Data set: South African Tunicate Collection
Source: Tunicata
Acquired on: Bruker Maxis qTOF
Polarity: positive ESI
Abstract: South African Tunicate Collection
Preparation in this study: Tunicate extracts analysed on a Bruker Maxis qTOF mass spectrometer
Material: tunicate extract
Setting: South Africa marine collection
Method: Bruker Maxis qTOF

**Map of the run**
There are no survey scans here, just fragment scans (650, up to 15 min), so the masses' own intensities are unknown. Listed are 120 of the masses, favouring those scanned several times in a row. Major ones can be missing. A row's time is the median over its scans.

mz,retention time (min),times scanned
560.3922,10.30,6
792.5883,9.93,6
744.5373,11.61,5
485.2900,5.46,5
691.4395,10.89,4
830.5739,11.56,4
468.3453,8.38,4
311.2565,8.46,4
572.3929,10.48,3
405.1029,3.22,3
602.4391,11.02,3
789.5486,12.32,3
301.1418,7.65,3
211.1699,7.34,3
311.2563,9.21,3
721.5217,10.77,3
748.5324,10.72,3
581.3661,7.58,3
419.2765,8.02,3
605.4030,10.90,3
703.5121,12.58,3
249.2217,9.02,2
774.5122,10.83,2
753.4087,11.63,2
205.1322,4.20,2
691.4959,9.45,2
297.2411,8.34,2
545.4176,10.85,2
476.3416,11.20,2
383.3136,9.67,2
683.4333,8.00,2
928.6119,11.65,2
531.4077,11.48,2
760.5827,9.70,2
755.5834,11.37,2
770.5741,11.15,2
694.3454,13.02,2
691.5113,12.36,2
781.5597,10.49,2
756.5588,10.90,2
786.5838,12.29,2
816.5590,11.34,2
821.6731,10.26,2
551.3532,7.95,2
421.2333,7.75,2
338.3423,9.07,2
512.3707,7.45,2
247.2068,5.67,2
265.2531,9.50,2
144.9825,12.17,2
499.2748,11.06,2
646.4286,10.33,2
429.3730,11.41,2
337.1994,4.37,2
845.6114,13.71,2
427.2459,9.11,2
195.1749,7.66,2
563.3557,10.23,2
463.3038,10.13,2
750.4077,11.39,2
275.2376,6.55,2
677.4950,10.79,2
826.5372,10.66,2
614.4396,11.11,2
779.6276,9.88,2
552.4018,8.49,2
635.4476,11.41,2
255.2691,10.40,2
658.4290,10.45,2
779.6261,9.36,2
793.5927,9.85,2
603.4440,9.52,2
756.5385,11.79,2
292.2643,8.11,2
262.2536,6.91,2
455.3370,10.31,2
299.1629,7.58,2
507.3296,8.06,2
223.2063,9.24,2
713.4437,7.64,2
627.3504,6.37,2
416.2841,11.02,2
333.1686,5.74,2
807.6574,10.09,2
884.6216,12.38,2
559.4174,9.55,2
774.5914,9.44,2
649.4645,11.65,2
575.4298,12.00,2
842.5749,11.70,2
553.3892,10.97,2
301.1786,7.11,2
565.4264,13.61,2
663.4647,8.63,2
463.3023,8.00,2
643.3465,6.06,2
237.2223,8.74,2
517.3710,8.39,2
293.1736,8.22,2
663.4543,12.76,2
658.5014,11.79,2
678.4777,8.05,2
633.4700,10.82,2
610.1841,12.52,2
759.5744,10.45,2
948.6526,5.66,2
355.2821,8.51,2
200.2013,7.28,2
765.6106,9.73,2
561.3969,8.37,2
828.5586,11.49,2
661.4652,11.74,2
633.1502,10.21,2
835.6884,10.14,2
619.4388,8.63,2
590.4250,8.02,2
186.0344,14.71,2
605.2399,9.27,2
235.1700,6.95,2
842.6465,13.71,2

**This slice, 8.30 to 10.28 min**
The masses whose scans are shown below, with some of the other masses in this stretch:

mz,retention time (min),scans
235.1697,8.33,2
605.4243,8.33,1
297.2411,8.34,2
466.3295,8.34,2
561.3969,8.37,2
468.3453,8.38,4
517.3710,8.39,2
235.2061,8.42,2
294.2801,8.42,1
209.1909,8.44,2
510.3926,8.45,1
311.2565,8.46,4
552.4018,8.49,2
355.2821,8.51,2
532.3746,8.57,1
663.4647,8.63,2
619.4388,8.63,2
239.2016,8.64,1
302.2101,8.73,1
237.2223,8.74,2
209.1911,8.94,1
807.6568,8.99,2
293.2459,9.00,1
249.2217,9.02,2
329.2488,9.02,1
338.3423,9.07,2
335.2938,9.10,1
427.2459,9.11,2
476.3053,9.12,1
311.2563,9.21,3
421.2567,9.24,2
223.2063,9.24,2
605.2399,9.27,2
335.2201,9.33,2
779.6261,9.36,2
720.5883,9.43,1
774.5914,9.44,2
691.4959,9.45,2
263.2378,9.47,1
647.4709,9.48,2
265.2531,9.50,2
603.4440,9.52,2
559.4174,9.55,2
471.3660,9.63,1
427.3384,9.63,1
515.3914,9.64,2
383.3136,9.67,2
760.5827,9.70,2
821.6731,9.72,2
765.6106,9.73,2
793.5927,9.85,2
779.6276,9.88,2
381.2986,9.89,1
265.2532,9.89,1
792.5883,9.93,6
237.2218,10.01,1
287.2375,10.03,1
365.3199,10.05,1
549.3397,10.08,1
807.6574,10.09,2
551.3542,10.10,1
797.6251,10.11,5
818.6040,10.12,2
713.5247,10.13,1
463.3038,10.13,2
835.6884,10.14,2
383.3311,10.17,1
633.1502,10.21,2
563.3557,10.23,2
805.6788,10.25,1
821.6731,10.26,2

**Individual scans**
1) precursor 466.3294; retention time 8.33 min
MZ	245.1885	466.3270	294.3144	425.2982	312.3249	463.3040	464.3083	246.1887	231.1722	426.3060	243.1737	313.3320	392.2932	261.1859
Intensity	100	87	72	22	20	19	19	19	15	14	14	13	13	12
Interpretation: Composition C23H49NO6P+; not identified further. A better scan would help confirm this. Confidence 0.94.
Assigned peaks:
243.1737 = C17H23O+
245.1885 = C17H25O+
294.3144 = C20H40N+ (loss of C3H9O6P)
312.3249 = C20H42NO+ (loss of C3H7O5P)
392.2932 = C20H43NO4P+ (loss of C3H6O2)
466.3270 = C23H49NO6P+ (precursor)

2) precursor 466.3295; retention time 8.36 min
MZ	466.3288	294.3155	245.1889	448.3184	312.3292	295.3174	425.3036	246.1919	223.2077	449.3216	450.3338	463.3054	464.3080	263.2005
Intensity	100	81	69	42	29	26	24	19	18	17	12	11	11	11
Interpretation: Composition C23H49NO6P+; not identified further. Confidence 0.95.
Assigned peaks:
223.2077 = C15H27O+
245.1889 = C17H25O+
294.3155 = C20H40N+ (loss of C3H9O6P)
312.3292 = C20H42NO+ (loss of C3H7O5P)
425.3036 = C21H46O6P+ (loss of C2H3N)
448.3184 = C23H47NO5P+ (loss of H2O)
466.3288 = C23H49NO6P+ (precursor)

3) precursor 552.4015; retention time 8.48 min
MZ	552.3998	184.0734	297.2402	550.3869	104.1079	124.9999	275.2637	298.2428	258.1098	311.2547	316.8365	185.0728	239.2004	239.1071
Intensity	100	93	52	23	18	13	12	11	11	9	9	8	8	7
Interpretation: Lipid: LPC 20:0 (C28H58NO7P, [M+H]+).
Assigned peaks:
104.1079 = C5H14NO+
124.9999 = C2H6O4P+
184.0734 = C5H15NO4P+
239.2004 = C15H27O2+
258.1098 = C8H21NO6P+
552.3998 = C28H59NO7P+ (precursor)

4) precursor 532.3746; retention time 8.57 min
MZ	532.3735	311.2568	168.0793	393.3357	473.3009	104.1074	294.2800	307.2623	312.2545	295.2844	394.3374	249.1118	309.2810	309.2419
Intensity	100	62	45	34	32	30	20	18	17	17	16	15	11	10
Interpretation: Ion formula probably C26H56NNaO6P+. Another ion of the same compound would help confirm this. Confidence 0.82.
Assigned peaks:
104.1074 = C5H14NO+
294.2800 = C19H36NO+
307.2623 = C18H36NaO2+
309.2419 = C17H34NaO3+
309.2810 = C20H37O2+
312.2545 = C18H34NO3+
473.3009 = C23H47NaO6P+ (loss of C3H9N)
532.3735 = C26H56NNaO6P+ (precursor)

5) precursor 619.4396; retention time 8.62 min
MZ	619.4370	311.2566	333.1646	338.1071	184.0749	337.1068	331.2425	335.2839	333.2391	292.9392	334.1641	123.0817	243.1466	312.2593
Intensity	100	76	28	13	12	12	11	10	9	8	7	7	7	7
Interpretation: By mass alone: 123.0817 C8H11O+.

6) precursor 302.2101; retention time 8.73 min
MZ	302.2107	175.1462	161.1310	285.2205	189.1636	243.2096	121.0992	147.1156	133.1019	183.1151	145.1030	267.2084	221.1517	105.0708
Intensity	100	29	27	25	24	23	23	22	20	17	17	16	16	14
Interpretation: By mass alone: 133.1019 C10H13+, 105.0708 C8H9+.

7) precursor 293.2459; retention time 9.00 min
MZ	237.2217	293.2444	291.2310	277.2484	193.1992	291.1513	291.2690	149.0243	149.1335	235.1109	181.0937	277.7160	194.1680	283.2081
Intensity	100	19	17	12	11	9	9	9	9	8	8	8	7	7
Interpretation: Candidate ion formulas, none certain: C19H33O2+ 0.37.

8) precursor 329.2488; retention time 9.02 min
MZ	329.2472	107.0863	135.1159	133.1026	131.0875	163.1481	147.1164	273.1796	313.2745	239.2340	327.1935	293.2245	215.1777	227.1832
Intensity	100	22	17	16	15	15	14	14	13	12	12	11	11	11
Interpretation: Ion formula probably C22H33O2+.

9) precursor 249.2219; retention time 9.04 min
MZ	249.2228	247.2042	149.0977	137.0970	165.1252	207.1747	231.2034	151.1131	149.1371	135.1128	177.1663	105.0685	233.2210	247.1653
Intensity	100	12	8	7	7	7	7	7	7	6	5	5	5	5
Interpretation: Composition C17H29O+; not identified further.

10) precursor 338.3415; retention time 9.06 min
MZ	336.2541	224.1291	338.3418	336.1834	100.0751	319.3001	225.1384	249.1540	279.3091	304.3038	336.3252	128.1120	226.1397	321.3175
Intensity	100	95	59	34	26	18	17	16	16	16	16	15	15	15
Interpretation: Composition C22H44NO+; not identified further. A better scan would help confirm this.

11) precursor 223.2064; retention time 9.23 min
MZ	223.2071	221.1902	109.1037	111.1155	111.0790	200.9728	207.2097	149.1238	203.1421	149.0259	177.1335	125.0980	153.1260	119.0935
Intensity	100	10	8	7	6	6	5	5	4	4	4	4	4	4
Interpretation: Composition C15H27O+; not identified further. A better scan would help confirm this.

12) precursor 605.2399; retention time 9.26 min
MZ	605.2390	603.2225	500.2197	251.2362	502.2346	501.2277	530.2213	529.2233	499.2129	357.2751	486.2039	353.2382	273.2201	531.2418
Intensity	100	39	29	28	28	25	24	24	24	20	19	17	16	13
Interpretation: Ion formula probably C35H33N4O6+.

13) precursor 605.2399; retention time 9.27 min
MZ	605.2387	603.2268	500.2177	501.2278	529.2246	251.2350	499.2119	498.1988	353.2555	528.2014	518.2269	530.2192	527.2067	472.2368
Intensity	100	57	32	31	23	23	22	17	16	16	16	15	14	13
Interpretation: Ion formula probably C35H33N4O6+.

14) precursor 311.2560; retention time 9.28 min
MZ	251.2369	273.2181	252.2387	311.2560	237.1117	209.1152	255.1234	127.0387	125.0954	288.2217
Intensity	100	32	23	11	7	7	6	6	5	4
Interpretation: Ion formula probably C19H35O3+. A better scan would help confirm this. Confidence 0.68.
Assigned peaks:
125.0954 = C8H13O+ (loss of C11H22O2)
127.0387 = C6H7O3+ (loss of C13H28)
251.2369 = C17H31O+ (loss of C2H4O2)
311.2560 = C19H35O3+ (precursor)

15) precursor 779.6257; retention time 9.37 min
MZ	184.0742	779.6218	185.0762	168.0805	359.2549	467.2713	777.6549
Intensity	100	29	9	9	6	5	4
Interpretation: Tentatively the lipid PC 34:0 (C42H84NO8P, [M+NH4]+). A better scan would help confirm this. Confidence 0.68.
Assigned peaks:
168.0805 = C12H10N+
184.0742 = C5H15NO4P+
359.2549 = C18H35N2O5+
779.6218 = C42H88N2O8P+ (precursor)

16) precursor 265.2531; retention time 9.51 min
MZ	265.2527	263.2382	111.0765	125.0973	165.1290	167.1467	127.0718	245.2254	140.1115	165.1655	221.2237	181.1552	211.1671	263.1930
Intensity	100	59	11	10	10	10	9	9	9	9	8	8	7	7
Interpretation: Ion formula probably C18H33O+.

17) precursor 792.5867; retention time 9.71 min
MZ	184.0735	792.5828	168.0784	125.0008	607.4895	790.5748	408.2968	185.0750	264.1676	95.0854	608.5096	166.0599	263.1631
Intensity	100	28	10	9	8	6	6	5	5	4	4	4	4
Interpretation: Likely the lipid PC O-38:6 (C46H82NO7P, [M+H]+). Confidence 0.75.
Assigned peaks:
95.0854 = C7H11+
125.0008 = C2H6O4P+
168.0784 = C5H15NO3P+
184.0735 = C5H15NO4P+
263.1631 = C16H23O3+
792.5828 = C46H83NO7P+ (precursor)

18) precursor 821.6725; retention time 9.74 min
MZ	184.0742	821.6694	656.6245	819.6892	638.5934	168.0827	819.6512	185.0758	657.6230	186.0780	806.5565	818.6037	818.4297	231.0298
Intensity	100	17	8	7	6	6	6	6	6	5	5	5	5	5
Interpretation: Ion formula probably C45H94N2O8P+. Confidence 0.83.
Assigned peaks:
184.0742 = C5H15NO4P+
821.6694 = C45H94N2O8P+ (precursor)

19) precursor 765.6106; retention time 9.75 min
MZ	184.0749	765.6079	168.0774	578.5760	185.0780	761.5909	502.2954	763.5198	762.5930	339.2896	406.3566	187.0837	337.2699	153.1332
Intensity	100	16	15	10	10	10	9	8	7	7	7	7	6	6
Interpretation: Likely the lipid PC 33:0 (C41H82NO8P, [M+NH4]+). Confidence 0.80.
Assigned peaks:
168.0774 = C5H15NO3P+
187.0837 = C4H16N2O4P+
337.2699 = C16H37N2O5+
339.2896 = C21H39O3+

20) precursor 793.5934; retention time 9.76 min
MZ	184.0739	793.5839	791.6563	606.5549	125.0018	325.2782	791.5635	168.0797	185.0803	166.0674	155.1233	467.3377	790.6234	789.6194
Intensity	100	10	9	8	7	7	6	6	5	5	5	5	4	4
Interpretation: Tentatively the lipid PC O-38:6 (C46H82NO7P, [M+H]+). The selected precursor is its M+1 isotope peak. Confidence 0.65.

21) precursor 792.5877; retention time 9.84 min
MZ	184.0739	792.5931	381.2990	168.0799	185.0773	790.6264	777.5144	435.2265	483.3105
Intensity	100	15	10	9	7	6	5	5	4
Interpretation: Likely the lipid PC O-38:6 (C46H82NO7P, [M+H]+). Confidence 0.75.
Assigned peaks:
184.0739 = C5H15NO4P+
381.2990 = C23H41O4+
792.5931 = C46H83NO7P+ (precursor)

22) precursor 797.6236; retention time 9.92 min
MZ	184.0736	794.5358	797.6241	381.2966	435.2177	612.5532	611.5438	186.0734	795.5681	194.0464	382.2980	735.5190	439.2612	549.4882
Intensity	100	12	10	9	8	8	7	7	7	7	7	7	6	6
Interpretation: Ion formula probably C45H86N2O7P+. Another ion of the same compound would help confirm this. Confidence 0.70.
Assigned peaks:
184.0736 = C5H15NO4P+
194.0464 = C9H8NO4+
382.2980 = C22H40NO4+
797.6241 = C45H86N2O7P+ (precursor)

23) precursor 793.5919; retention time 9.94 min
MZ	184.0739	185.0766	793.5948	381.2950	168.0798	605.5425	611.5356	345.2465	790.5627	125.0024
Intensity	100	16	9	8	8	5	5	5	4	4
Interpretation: Tentatively the lipid PC O-38:6 (C46H82NO7P, [M+H]+). The selected precursor is its M+1 isotope peak. Confidence 0.67.

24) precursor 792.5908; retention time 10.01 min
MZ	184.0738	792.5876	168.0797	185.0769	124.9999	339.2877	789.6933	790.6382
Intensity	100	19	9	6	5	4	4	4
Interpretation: Likely the lipid PC O-38:6 (C46H82NO7P, [M+H]+). Confidence 0.75.
Assigned peaks:
124.9999 = C2H6O4P+
168.0797 = C5H15NO3P+
184.0738 = C5H15NO4P+
339.2877 = C21H39O3+
792.5876 = C46H83NO7P+ (precursor)

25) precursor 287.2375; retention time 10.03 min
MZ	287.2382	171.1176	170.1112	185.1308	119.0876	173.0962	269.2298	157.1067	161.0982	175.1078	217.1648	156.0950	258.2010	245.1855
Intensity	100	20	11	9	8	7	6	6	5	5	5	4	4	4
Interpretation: Composition C20H31O+; not identified further.

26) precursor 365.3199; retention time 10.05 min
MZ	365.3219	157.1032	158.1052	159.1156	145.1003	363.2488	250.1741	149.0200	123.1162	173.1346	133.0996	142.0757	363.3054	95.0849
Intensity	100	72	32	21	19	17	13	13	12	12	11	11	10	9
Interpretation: Ion formula probably C27H41+.

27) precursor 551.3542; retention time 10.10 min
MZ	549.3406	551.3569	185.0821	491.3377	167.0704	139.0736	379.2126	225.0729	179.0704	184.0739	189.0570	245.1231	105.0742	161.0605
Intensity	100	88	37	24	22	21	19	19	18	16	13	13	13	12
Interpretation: Ion formula probably C29H52NaO8+. This spectrum alone may not be enough to confirm it. Confidence 0.54.
Assigned peaks:
139.0736 = C6H12NaO2+
161.0605 = C10H9O2+
167.0704 = C9H11O3+
179.0704 = C10H11O3+
185.0821 = C9H13O4+
225.0729 = C9H14NaO5+
379.2126 = C19H32NaO6+ (loss of C10H20O2)
551.3569 = C29H52NaO8+ (precursor)

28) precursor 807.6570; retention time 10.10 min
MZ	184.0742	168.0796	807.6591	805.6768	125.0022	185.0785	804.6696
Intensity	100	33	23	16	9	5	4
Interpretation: Composition C44H92N2O8P+; not identified further. Confidence 0.98. Class: Glycerophospholipids. A better scan would help confirm this.
Assigned peaks:
168.0796 = C5H15NO3P+
184.0742 = C5H15NO4P+
807.6591 = C44H92N2O8P+ (precursor)

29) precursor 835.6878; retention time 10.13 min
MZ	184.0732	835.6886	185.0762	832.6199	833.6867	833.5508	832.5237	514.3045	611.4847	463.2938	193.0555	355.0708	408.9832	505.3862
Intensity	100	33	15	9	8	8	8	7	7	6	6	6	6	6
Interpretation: Ion formula probably C46H96N2O8P+. Confidence 0.82. Class: Glycerophospholipids.
Assigned peaks:
184.0732 = C5H15NO4P+
835.6886 = C46H96N2O8P+ (precursor)

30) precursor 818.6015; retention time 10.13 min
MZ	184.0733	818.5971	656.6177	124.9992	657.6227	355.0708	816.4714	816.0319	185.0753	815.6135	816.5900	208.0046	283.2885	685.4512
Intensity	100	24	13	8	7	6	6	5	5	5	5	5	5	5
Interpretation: Likely the lipid PC O-40:7 (C48H84NO7P, [M+H]+). Confidence 0.75.
Assigned peaks:
124.9992 = C2H6O4P+
184.0733 = C5H15NO4P+
657.6227 = C44H81O3+ (loss of C4H4NO4P)

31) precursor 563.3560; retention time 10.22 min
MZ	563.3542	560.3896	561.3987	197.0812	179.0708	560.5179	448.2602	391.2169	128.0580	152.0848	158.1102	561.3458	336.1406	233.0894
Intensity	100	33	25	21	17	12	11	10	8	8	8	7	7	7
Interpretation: Ion formula probably C30H52NaO8+. A better scan would help confirm this.

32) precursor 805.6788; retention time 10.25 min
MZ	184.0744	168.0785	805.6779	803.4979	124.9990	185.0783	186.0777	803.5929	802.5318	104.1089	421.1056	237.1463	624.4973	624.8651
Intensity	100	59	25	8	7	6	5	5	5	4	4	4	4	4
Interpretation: Ion formula probably C45H94N2O7P+. Confidence 0.75.
Assigned peaks:
168.0785 = C5H15NO3P+
184.0744 = C5H15NO4P+
624.4973 = C33H71NO7P+ (loss of C12H23N)
805.6779 = C45H94N2O7P+ (precursor)

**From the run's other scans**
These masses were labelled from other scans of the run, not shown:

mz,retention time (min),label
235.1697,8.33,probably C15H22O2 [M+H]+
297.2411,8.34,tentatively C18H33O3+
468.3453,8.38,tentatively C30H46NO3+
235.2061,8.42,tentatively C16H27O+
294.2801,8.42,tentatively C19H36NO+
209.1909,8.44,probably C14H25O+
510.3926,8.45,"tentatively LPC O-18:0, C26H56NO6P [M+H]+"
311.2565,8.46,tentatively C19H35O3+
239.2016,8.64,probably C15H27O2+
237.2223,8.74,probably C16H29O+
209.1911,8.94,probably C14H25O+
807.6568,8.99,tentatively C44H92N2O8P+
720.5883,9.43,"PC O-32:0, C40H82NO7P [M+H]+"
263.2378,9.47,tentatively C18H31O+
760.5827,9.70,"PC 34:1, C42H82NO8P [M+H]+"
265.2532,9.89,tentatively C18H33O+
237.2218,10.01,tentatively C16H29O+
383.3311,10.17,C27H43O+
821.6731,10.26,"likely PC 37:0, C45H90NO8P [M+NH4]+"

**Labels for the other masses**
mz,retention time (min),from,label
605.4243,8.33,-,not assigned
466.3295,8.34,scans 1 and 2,probably C23H49NO6P+
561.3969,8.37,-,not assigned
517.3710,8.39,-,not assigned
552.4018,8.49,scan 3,"LPC 20:0, C28H58NO7P [M+H]+"
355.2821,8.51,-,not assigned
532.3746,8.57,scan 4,tentatively C26H56NNaO6P+
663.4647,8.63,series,"probably an ethoxylated polymer, in a series with steps of C2H4O"
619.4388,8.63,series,"probably an ethoxylated polymer, in a series with steps of C2H4O"
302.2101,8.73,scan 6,not assigned
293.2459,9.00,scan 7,not assigned
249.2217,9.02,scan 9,probably C17H29O+
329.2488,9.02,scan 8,tentatively C22H33O2+
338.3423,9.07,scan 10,probably C22H44NO+
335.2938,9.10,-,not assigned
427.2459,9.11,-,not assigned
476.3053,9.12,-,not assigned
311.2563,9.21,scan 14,tentatively C19H35O3+
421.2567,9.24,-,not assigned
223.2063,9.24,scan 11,probably C15H27O+
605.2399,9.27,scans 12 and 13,tentatively C35H33N4O6+
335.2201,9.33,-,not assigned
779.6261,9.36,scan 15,"tentatively PC 34:0, C42H84NO8P [M+NH4]+"
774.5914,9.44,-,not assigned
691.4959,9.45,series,"probably an ethoxylated polymer, in a series with steps of C2H4O"
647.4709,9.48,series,"probably an ethoxylated polymer, in a series with steps of C2H4O"
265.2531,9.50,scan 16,tentatively C18H33O+
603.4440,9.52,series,"probably an ethoxylated polymer, in a series with steps of C2H4O"
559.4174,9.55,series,"probably an ethoxylated polymer, in a series with steps of C2H4O"
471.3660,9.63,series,"probably an ethoxylated polymer, in a series with steps of C2H4O"
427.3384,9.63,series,"probably an ethoxylated polymer, in a series with steps of C2H4O"
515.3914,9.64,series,"probably an ethoxylated polymer, in a series with steps of C2H4O"
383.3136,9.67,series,"probably an ethoxylated polymer, in a series with steps of C2H4O"
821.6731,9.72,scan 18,tentatively C45H94N2O8P+
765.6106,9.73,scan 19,"likely PC 33:0, C41H82NO8P [M+NH4]+"
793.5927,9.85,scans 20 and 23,perhaps an isotope peak of C46H83NO7P+
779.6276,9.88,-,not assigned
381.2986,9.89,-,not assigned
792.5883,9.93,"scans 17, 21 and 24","likely PC O-38:6, C46H82NO7P [M+H]+"
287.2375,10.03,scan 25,probably C20H31O+
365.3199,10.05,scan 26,tentatively C27H41+
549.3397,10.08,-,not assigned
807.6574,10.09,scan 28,probably C44H92N2O8P+
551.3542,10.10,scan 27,tentatively C29H52NaO8+
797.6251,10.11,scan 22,tentatively C45H86N2O7P+
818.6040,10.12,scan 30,"likely PC O-40:7, C48H84NO7P [M+H]+"
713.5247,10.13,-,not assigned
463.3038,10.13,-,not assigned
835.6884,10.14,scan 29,tentatively C46H96N2O8P+
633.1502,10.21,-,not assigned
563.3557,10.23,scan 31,tentatively C30H52NaO8+
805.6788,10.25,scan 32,tentatively C45H94N2O7P+